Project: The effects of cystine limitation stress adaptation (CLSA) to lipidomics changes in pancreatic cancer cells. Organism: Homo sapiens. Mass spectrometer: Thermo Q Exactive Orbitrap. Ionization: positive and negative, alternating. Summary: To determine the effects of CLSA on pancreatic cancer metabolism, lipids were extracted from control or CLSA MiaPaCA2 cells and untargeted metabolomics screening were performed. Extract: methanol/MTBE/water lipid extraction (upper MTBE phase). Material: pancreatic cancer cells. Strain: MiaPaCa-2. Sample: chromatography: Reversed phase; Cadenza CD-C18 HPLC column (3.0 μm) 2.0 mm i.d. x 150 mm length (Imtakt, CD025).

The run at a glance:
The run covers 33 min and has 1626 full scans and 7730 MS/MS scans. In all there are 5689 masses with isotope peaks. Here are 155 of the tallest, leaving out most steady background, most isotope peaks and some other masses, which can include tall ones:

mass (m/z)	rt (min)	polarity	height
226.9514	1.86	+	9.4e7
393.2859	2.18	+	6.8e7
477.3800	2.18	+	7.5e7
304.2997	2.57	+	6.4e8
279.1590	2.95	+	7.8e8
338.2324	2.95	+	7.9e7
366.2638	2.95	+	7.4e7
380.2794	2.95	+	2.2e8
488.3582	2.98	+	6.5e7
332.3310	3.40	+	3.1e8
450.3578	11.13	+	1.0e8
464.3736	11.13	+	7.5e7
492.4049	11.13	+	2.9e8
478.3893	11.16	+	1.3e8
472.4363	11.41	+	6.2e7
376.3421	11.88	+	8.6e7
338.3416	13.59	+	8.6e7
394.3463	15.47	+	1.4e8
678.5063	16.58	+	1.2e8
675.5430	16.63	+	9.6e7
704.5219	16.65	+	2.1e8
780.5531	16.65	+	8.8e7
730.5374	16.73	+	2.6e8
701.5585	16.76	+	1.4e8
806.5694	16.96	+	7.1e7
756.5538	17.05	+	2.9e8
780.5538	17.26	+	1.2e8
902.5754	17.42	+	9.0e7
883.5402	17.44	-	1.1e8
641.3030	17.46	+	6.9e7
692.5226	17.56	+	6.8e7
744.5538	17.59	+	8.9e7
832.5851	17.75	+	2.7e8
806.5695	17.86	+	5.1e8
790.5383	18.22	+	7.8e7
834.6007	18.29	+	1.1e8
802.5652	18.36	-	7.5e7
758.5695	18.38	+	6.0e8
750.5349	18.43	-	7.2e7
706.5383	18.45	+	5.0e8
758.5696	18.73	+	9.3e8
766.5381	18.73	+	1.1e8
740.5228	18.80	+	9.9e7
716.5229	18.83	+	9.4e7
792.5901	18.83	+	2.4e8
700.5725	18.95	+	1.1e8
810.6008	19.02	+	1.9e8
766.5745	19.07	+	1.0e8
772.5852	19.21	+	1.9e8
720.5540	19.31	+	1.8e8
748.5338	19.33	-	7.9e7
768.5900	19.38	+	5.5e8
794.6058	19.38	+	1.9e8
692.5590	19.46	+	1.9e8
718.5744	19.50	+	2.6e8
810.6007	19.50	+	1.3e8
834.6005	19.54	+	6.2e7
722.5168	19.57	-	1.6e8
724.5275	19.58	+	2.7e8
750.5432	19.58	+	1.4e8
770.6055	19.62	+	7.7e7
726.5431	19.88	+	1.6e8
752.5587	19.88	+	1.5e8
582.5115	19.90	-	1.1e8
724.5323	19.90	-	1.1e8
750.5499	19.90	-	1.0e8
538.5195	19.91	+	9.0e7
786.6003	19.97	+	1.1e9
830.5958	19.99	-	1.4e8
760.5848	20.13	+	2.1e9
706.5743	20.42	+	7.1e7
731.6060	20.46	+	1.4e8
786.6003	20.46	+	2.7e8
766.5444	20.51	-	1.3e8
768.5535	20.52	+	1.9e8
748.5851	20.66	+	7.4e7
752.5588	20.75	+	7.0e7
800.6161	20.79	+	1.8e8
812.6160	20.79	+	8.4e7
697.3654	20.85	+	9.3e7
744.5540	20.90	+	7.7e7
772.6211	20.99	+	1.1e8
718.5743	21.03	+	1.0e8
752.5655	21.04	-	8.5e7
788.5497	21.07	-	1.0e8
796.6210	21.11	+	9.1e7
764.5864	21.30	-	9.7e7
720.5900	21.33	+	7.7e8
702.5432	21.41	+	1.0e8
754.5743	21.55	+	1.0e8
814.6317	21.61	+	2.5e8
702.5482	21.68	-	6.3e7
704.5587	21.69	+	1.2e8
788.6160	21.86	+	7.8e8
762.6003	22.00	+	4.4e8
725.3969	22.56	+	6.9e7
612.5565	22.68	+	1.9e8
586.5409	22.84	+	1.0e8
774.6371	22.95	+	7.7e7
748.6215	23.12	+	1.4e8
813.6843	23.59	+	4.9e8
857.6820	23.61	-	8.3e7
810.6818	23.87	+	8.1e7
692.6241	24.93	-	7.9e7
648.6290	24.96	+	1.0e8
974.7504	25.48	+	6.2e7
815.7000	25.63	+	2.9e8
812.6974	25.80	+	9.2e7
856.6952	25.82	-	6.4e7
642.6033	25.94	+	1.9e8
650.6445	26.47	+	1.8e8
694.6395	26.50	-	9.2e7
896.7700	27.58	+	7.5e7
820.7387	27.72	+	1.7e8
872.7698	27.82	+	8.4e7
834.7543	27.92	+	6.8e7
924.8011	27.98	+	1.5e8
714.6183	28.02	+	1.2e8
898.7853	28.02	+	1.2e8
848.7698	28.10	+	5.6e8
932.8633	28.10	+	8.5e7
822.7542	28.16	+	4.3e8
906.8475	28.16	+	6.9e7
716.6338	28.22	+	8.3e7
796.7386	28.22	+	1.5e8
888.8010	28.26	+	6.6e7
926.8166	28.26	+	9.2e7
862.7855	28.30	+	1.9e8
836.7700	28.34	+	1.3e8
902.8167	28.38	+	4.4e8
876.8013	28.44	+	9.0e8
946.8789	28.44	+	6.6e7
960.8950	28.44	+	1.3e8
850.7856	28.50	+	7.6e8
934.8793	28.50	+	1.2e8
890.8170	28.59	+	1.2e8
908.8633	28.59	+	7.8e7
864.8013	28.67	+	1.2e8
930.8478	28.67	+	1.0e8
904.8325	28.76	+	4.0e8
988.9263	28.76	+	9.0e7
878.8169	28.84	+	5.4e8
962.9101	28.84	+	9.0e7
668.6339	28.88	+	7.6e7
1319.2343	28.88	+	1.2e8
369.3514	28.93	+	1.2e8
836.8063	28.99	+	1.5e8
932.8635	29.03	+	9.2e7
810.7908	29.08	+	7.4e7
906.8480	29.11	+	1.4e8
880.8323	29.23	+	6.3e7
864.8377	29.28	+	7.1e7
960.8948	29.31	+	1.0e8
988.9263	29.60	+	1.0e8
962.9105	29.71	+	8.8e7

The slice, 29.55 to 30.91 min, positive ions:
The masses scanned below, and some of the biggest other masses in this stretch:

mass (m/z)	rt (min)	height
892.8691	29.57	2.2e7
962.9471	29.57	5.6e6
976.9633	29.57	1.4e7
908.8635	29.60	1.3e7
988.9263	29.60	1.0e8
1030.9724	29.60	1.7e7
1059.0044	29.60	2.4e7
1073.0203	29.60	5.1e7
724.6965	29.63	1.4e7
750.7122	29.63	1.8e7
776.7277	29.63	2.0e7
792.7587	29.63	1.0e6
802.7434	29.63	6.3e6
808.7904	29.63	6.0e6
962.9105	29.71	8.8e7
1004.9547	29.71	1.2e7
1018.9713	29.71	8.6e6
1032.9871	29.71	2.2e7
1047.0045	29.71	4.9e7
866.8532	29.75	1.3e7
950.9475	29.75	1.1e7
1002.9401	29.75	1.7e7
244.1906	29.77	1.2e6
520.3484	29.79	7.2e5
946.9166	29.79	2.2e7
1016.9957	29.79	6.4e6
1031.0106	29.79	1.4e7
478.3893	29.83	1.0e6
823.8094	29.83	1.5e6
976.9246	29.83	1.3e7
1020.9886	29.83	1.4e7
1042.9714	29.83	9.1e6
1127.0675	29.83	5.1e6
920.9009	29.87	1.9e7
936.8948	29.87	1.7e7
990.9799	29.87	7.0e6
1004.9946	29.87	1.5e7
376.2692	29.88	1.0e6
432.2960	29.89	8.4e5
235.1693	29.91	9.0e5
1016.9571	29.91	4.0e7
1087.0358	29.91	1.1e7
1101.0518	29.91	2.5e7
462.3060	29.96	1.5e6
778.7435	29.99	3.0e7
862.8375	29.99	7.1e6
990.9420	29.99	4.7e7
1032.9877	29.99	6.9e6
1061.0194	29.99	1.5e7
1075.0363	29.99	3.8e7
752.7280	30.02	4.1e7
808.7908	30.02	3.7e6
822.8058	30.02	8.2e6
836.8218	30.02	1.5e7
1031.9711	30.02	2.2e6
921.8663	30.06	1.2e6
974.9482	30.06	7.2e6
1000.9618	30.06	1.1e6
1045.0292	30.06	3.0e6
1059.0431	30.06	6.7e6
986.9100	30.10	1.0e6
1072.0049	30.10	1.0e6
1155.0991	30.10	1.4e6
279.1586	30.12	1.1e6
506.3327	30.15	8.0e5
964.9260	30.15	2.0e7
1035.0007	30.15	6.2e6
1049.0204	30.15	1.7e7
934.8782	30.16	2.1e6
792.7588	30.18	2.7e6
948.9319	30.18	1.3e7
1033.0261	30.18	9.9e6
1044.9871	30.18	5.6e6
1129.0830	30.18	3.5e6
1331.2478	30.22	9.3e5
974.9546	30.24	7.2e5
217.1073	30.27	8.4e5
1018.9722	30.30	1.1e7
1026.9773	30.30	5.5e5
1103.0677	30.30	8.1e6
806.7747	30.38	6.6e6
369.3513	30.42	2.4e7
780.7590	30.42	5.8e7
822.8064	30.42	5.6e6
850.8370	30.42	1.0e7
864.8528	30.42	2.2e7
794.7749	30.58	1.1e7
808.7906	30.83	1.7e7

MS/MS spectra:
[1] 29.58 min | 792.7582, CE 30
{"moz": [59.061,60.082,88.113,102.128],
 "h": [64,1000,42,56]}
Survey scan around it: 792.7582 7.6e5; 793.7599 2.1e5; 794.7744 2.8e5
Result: Small ions: 102.128 C6H16N+, 59.061 C2H7N2+. No confident formula. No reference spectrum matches.

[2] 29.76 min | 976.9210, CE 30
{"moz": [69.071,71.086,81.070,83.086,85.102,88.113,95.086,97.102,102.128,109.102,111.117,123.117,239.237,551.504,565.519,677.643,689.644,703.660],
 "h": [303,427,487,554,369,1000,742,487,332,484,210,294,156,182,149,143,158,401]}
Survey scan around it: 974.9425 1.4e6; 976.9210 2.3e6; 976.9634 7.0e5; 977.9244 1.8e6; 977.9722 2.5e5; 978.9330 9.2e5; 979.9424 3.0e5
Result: Small ions: 123.117 C9H15+, 111.117 C8H15+, 109.102 C8H13+, 102.128 C6H16N+, 97.102 C7H13+, 95.086 C7H11+, 88.113 C5H14N+, 85.102 C6H13+, 83.086 C6H11+, 81.070 C6H9+, 71.086 C5H11+, 69.071 C5H9+. No confident formula. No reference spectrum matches.

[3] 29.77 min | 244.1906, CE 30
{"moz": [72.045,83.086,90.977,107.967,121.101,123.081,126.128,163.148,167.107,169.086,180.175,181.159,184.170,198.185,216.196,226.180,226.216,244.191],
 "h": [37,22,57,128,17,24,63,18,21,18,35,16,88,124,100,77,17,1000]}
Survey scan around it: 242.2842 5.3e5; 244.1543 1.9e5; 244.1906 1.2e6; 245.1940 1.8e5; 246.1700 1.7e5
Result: The ion is C13H26NO3+. Confidence 0.99.
Annotated peaks: 72.045 C3H6NO+; 83.086 C6H11+; 121.101 C9H13+; 123.081 C8H11O+; 126.128 C8H16N+; 163.148 C12H19+; 167.107 C10H15O2+; 180.175 C12H22N+ (CH2O2 + H2O lost); 181.159 C12H21O+ (CH5NO2 lost); 184.170 C11H22NO+ (C2H4O2 lost); 198.185 C12H24NO+ (CH2O2 lost); 216.196 C12H26NO2+ (CO lost); 226.180 C13H24NO2+ (H2O lost); 244.191 C13H26NO3+ (precursor)

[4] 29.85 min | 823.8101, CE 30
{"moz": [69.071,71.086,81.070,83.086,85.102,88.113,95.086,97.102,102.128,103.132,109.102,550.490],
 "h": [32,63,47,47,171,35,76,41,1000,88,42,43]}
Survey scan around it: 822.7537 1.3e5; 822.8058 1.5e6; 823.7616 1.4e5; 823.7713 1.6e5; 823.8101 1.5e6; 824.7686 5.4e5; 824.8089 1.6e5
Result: Small ions: 102.128 C6H16N+, 95.086 C7H11+, 85.102 C6H13+, 71.086 C5H11+. No confident formula. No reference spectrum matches.

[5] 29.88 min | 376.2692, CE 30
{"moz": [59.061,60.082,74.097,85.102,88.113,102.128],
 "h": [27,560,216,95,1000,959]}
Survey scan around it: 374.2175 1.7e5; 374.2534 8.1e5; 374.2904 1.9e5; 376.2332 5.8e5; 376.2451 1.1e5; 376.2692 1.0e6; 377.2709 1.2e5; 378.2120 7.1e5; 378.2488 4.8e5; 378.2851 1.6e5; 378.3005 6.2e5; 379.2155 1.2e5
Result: Ion formula probably C19H38NO6+. Confidence 0.60.
Annotated peaks: 85.102 C6H13+

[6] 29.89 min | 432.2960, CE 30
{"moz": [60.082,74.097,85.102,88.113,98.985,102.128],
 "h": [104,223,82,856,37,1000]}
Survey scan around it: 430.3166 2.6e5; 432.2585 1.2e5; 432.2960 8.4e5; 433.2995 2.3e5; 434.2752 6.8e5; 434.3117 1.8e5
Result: Ion formula probably C22H42NO7+. Confidence 0.50.
Annotated peaks: 85.102 C6H13+

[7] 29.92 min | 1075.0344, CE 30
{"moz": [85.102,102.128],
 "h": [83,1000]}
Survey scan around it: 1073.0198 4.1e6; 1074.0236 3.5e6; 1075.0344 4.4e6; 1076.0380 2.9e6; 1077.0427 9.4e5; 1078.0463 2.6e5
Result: Ion formula probably C69H136NO6+. A better scan would help confirm this. Confidence 0.70.
Annotated peaks: 85.102 C6H13+

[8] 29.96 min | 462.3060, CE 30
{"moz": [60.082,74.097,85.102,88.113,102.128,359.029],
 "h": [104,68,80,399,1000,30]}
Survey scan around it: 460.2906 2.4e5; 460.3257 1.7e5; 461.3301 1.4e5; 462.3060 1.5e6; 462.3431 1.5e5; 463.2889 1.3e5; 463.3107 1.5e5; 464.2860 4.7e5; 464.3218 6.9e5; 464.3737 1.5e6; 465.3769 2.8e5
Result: Small ions: 102.128 C6H16N+, 88.113 C5H14N+, 85.102 C6H13+, 74.097 C4H12N+. Formula candidates: C23H44NO8+ 0.77. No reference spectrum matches.

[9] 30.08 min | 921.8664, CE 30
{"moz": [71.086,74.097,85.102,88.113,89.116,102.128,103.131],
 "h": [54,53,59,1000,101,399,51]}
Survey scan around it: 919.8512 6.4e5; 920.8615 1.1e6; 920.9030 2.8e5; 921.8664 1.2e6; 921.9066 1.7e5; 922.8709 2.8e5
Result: Ion formula probably C58H114NO6+. The selected precursor is its M+1 isotope peak. Confidence 0.83.

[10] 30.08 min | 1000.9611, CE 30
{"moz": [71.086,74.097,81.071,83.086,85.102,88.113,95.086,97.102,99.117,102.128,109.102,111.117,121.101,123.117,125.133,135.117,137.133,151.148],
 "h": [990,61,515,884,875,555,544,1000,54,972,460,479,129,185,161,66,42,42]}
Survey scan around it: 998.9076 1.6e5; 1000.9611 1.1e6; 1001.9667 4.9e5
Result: Small ions: 135.117 C10H15+, 125.133 C9H17+, 123.117 C9H15+, 121.101 C9H13+, 111.117 C8H15+, 109.102 C8H13+, 102.128 C6H16N+, 99.117 C7H15+, 97.102 C7H13+, 95.086 C7H11+, 88.113 C5H14N+, 85.102 C6H13+, 83.086 C6H11+, 81.071 C6H9+, 74.097 C4H12N+, 71.086 C5H11+. No confident formula. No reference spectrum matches.

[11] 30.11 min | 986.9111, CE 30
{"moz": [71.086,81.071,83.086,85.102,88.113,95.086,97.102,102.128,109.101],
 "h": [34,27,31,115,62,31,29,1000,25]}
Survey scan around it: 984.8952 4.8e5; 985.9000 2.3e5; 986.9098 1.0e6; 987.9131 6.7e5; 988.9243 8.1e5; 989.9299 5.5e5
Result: The ion is C63H120NO6+. Confidence 0.95. Class: Glycerolipids.
Annotated peaks: 85.102 C6H13+

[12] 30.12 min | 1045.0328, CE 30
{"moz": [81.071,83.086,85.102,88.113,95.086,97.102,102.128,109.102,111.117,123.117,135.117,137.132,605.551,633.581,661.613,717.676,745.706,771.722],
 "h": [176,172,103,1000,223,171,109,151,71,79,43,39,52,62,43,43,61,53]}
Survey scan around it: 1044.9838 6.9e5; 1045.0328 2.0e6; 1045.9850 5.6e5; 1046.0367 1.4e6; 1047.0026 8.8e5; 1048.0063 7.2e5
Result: Small ions: 123.117 C9H15+, 111.117 C8H15+, 109.102 C8H13+, 102.128 C6H16N+, 97.102 C7H13+, 95.086 C7H11+, 88.113 C5H14N+, 85.102 C6H13+, 83.086 C6H11+, 81.071 C6H9+. No confident formula. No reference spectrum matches.

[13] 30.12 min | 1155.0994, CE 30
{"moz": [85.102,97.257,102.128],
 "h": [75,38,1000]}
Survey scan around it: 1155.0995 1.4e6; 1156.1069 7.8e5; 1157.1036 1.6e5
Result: Ion formula probably C75H144NO6+. A better scan would help confirm this. Confidence 0.78.
Annotated peaks: 85.102 C6H13+

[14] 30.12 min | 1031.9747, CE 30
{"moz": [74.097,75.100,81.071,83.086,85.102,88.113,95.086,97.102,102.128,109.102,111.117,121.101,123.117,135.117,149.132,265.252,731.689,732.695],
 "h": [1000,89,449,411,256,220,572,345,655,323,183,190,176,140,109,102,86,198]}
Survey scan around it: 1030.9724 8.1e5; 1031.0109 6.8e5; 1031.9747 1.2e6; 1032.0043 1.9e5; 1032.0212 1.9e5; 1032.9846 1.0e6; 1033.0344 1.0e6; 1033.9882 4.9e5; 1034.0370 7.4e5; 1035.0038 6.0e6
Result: Ion formula probably C65H127N2O6+. Another ion of the same compound would help confirm this. Confidence 0.73.
Annotated peaks: 74.097 C4H12N+; 81.071 C6H9+; 83.086 C6H11+; 85.102 C6H13+; 88.113 C5H14N+; 95.086 C7H11+; 97.102 C7H13+; 102.128 C6H16N+; 109.102 C8H13+; 111.117 C8H15+; 121.101 C9H13+; 123.117 C9H15+; 135.117 C10H15+; 149.132 C11H17+; 265.252 C18H33O+

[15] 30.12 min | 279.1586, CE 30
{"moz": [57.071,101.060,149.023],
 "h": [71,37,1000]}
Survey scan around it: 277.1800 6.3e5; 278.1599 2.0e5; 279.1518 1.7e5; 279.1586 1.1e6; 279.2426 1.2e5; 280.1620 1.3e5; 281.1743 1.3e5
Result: Ion C16H23O4+, likely [M+H]+ of C16H22O4; structure open. Confidence 0.99. Class: Benzene and substituted derivatives.
Annotated peaks: 57.071 C4H9+; 149.023 C8H5O3+

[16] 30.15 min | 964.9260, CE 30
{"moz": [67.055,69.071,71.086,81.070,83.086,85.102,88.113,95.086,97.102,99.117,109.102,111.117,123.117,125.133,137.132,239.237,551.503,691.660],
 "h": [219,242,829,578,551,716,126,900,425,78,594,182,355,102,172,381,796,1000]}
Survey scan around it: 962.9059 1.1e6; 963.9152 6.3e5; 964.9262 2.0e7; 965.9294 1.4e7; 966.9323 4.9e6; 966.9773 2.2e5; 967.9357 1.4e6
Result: The ion is C61H122NO6+. Confidence 0.98. Class: Glycerolipids.
Annotated peaks: 67.055 C5H7+; 69.071 C5H9+; 71.086 C5H11+; 81.070 C6H9+; 83.086 C6H11+; 85.102 C6H13+; 95.086 C7H11+; 97.102 C7H13+; 99.117 C7H15+; 109.102 C8H13+; 111.117 C8H15+; 123.117 C9H15+; 125.133 C9H17+; 137.132 C10H17+; 239.237 C16H31O+; 551.503 C35H67O4+; 691.660 C45H87O4+

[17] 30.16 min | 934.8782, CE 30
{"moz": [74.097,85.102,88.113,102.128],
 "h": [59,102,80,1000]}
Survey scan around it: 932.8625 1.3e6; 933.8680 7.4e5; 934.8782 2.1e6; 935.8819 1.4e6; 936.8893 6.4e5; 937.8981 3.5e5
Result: Ion formula probably C59H116NO6+. A better scan would help confirm this. Confidence 0.90.
Annotated peaks: 85.102 C6H13+

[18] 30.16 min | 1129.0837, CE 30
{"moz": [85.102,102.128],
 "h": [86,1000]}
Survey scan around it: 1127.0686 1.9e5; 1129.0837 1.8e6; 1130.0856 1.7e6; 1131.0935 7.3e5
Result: Ion formula probably C73H142NO6+. Confidence 0.83. Class: Glycerolipids.
Annotated peaks: 85.102 C6H13+

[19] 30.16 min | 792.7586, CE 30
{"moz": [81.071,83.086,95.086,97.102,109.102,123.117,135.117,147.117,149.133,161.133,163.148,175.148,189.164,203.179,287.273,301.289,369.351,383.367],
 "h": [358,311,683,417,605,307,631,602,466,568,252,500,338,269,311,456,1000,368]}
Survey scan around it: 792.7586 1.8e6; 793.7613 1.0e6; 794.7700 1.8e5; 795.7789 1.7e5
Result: Ion formula probably C54H98NO2+. Confidence 0.73.
Annotated peaks: 81.071 C6H9+; 83.086 C6H11+; 95.086 C7H11+; 97.102 C7H13+; 109.102 C8H13+; 123.117 C9H15+; 135.117 C10H15+; 147.117 C11H15+; 149.133 C11H17+; 161.133 C12H17+; 163.148 C12H19+; 175.148 C13H19+; 189.164 C14H21+; 203.179 C15H23+; 287.273 C21H35+; 301.289 C22H37+; 369.351 C27H45+; 383.367 C28H47+

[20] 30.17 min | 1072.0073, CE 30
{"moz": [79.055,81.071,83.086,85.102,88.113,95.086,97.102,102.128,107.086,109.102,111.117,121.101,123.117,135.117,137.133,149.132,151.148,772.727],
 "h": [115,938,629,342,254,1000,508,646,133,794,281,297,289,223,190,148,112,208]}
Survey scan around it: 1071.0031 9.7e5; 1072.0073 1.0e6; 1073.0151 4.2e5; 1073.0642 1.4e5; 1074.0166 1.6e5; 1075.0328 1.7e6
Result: Ion formula probably C69H132NO6+. The selected precursor is its M+1 isotope peak. Confidence 0.72.

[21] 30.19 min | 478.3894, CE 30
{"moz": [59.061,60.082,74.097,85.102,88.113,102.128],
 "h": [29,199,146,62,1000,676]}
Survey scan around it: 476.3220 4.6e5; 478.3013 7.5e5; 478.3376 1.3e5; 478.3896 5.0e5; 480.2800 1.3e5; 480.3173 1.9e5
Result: Ion formula probably C29H52NO4+. Confidence 0.84. Class: Steroids and steroid derivatives. The spectrum may be mixed.
Annotated peaks: 85.102 C6H13+

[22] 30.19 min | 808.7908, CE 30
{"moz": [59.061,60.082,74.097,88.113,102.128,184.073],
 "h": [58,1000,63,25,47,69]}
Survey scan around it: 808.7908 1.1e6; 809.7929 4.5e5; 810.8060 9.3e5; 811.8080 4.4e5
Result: Small ions: 74.097 C4H12N+, 60.082 C3H10N+, 59.061 C2H7N2+. No confident formula. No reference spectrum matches.

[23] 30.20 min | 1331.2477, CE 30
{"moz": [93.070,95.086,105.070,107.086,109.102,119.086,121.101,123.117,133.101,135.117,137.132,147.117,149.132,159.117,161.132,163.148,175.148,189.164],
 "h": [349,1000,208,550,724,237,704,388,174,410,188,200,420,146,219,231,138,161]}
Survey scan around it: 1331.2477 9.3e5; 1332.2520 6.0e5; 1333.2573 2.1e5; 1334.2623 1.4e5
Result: Small ions: 163.148 C12H19+, 161.132 C12H17+, 159.117 C12H15+, 149.132 C11H17+, 147.117 C11H15+, 137.132 C10H17+, 135.117 C10H15+, 133.101 C10H13+, 123.117 C9H15+, 121.101 C9H13+, 119.086 C9H11+, 109.102 C8H13+, 107.086 C8H11+, 105.070 C8H9+, 95.086 C7H11+, 93.070 C7H9+. No confident formula. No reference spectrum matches.

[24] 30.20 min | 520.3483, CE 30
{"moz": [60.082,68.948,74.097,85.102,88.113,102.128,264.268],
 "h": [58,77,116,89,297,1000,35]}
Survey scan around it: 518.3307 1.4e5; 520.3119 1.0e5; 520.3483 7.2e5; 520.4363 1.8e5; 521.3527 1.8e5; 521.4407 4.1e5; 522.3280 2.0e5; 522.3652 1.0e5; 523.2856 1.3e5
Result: Small ions: 102.128 C6H16N+, 88.113 C5H14N+, 85.102 C6H13+, 74.097 C4H12N+, 60.082 C3H10N+. Formula candidates: C26H50NO9+ 0.86. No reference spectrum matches.

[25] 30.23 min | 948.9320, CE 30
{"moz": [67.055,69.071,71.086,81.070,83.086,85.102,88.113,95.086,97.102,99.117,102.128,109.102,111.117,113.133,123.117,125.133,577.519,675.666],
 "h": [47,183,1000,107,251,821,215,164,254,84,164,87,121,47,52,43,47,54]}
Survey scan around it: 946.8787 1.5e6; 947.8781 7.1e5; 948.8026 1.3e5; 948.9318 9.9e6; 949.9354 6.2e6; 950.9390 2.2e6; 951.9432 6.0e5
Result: Ion formula probably C61H122NO5+. Confidence 0.58.
Annotated peaks: 67.055 C5H7+; 69.071 C5H9+; 71.086 C5H11+; 81.070 C6H9+; 83.086 C6H11+; 85.102 C6H13+; 95.086 C7H11+; 97.102 C7H13+; 99.117 C7H15+; 109.102 C8H13+; 111.117 C8H15+; 113.133 C8H17+; 123.117 C9H15+; 125.133 C9H17+; 675.666 C45H87O3+

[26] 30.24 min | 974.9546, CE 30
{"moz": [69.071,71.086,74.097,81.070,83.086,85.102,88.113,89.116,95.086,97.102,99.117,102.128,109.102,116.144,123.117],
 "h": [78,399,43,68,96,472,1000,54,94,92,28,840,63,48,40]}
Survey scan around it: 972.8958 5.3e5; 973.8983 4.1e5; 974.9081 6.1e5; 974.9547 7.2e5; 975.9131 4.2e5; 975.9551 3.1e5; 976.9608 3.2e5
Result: Small ions: 109.102 C8H13+, 102.128 C6H16N+, 97.102 C7H13+, 95.086 C7H11+, 88.113 C5H14N+, 85.102 C6H13+, 83.086 C6H11+, 81.070 C6H9+, 71.086 C5H11+, 69.071 C5H9+. No confident formula. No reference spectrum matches.

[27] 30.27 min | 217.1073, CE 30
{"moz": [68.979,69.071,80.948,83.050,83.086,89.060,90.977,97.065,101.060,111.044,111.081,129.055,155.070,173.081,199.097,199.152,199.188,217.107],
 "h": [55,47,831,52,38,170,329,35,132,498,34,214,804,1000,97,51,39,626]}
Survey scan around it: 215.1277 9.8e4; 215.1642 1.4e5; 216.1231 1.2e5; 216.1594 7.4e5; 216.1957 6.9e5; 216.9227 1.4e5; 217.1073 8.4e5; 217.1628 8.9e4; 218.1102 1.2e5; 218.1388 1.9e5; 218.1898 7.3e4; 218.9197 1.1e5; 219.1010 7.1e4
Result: Ion C10H17O5+, likely [M+H]+ of C10H16O5; structure open. Confidence 0.77.
Ranked candidates: 29% Lactone G (AA-DEG), O=C1CCCCC(=O)OCCOCCO1 as [M+H]+; 5% bis(2-hydroxyethyl) hexanedioate, O=C(CCCCC(=O)OCCO)OCCO as [M+H-H2O]+; 66% none of these
Annotated peaks: 69.071 C5H9+; 83.050 C5H7O+; 89.060 C4H9O2+; 101.060 C5H9O2+; 111.044 C6H7O2+; 129.055 C6H9O3+ (C4H8O2 lost); 155.070 C8H11O3+ (C2H6O2 lost); 173.081 C8H13O4+ (C2H4O lost); 199.097 C10H15O4+ (H2O lost); 217.107 C10H17O5+ (precursor)

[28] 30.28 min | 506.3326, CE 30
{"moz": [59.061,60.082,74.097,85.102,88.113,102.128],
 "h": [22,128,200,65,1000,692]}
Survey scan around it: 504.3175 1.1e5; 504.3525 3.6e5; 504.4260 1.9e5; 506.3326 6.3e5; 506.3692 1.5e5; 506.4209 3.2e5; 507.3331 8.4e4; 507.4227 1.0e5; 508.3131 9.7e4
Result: Small ions: 102.128 C6H16N+, 88.113 C5H14N+, 85.102 C6H13+, 74.097 C4H12N+, 60.082 C3H10N+. Formula candidates: C25H48NO9+ 0.81. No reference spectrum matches.

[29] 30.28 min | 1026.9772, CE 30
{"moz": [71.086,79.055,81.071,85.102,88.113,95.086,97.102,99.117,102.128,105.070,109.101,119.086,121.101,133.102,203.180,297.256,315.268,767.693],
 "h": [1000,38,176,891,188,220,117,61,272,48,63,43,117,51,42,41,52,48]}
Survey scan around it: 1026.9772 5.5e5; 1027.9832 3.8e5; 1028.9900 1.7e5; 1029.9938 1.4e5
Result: Small ions: 133.102 C10H13+, 121.101 C9H13+, 109.101 C8H13+, 102.128 C6H16N+, 99.117 C7H15+, 97.102 C7H13+, 95.086 C7H11+, 88.113 C5H14N+, 85.102 C6H13+, 81.071 C6H9+, 71.086 C5H11+. No confident formula. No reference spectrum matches.

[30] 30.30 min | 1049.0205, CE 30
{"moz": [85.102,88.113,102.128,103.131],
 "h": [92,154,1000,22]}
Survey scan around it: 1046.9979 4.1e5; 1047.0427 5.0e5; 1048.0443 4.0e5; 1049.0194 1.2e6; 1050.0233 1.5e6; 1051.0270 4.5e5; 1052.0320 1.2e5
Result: Ion formula probably C67H134NO6+. Confidence 0.51.
Annotated peaks: 85.102 C6H13+

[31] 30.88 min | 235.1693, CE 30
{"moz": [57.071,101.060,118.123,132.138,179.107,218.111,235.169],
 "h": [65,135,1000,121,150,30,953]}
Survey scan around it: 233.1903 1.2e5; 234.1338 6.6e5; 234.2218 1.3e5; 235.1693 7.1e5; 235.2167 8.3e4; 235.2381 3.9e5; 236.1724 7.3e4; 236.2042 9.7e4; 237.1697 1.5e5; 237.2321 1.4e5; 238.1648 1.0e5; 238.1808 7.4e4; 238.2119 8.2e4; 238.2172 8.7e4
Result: Ion C15H23O2+, likely [M+H]+ of C15H22O2; structure open.

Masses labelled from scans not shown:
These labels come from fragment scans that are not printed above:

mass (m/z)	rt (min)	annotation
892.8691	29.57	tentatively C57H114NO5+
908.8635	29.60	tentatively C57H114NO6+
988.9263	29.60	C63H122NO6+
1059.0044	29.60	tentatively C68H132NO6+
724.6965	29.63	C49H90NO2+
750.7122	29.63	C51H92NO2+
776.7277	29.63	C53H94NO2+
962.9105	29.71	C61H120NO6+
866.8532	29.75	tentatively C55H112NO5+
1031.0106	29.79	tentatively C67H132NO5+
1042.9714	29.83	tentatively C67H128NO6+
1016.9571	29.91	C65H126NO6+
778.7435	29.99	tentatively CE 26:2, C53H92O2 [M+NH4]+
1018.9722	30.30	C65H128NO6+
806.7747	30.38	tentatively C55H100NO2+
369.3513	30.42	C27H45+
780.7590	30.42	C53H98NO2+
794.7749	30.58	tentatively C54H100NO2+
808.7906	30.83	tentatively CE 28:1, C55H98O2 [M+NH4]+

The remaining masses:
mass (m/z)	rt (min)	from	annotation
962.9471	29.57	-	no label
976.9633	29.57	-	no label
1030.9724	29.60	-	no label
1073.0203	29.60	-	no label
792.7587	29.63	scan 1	no label
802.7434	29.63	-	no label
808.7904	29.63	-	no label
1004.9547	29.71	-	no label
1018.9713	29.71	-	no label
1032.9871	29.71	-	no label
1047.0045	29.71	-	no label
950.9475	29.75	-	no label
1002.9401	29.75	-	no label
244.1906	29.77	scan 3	C13H26NO3+
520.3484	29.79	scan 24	no label
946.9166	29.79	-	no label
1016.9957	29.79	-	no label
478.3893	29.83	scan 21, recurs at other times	tentatively C29H52NO4+ (the spectrum may be mixed) (perhaps background, or a peak's tail)
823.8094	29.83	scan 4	no label
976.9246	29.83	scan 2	no label
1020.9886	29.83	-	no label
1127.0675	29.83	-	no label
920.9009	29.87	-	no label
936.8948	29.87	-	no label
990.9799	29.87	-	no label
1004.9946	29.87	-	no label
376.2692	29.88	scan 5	tentatively C19H38NO6+
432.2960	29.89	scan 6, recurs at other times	tentatively C22H42NO7+ (perhaps background, or a peak's tail)
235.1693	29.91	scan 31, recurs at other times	probably C15H22O2 [M+H]+ (perhaps background, or a peak's tail)
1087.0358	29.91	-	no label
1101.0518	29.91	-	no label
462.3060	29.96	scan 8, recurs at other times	no label (perhaps background, or a peak's tail)
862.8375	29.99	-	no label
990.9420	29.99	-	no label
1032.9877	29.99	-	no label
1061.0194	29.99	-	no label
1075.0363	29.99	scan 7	tentatively C69H136NO6+
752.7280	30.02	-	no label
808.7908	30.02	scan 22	no label
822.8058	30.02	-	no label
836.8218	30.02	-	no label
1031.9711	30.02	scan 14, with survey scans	probably an isotope peak of 1030.9686, and not the ion that its scan alone suggests
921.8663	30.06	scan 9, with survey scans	probably an isotope peak of 920.8624
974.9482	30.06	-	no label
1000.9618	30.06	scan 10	no label
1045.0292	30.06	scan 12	no label
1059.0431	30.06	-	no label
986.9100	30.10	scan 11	C63H120NO6+
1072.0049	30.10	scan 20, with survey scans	probably an isotope peak of 1071.0028
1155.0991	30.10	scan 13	tentatively C75H144NO6+
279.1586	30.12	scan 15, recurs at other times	probably C16H22O4 [M+H]+ (perhaps background, or a peak's tail)
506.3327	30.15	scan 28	no label
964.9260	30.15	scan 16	C61H122NO6+
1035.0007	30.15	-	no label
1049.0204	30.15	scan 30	tentatively C67H134NO6+
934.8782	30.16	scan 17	tentatively C59H116NO6+
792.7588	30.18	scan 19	tentatively C54H98NO2+
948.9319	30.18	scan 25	tentatively C61H122NO5+
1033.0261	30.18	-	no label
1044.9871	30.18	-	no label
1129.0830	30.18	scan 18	tentatively C73H142NO6+
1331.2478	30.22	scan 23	no label
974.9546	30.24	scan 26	no label
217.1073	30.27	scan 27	probably C10H16O5 [M+H]+
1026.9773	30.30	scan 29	no label
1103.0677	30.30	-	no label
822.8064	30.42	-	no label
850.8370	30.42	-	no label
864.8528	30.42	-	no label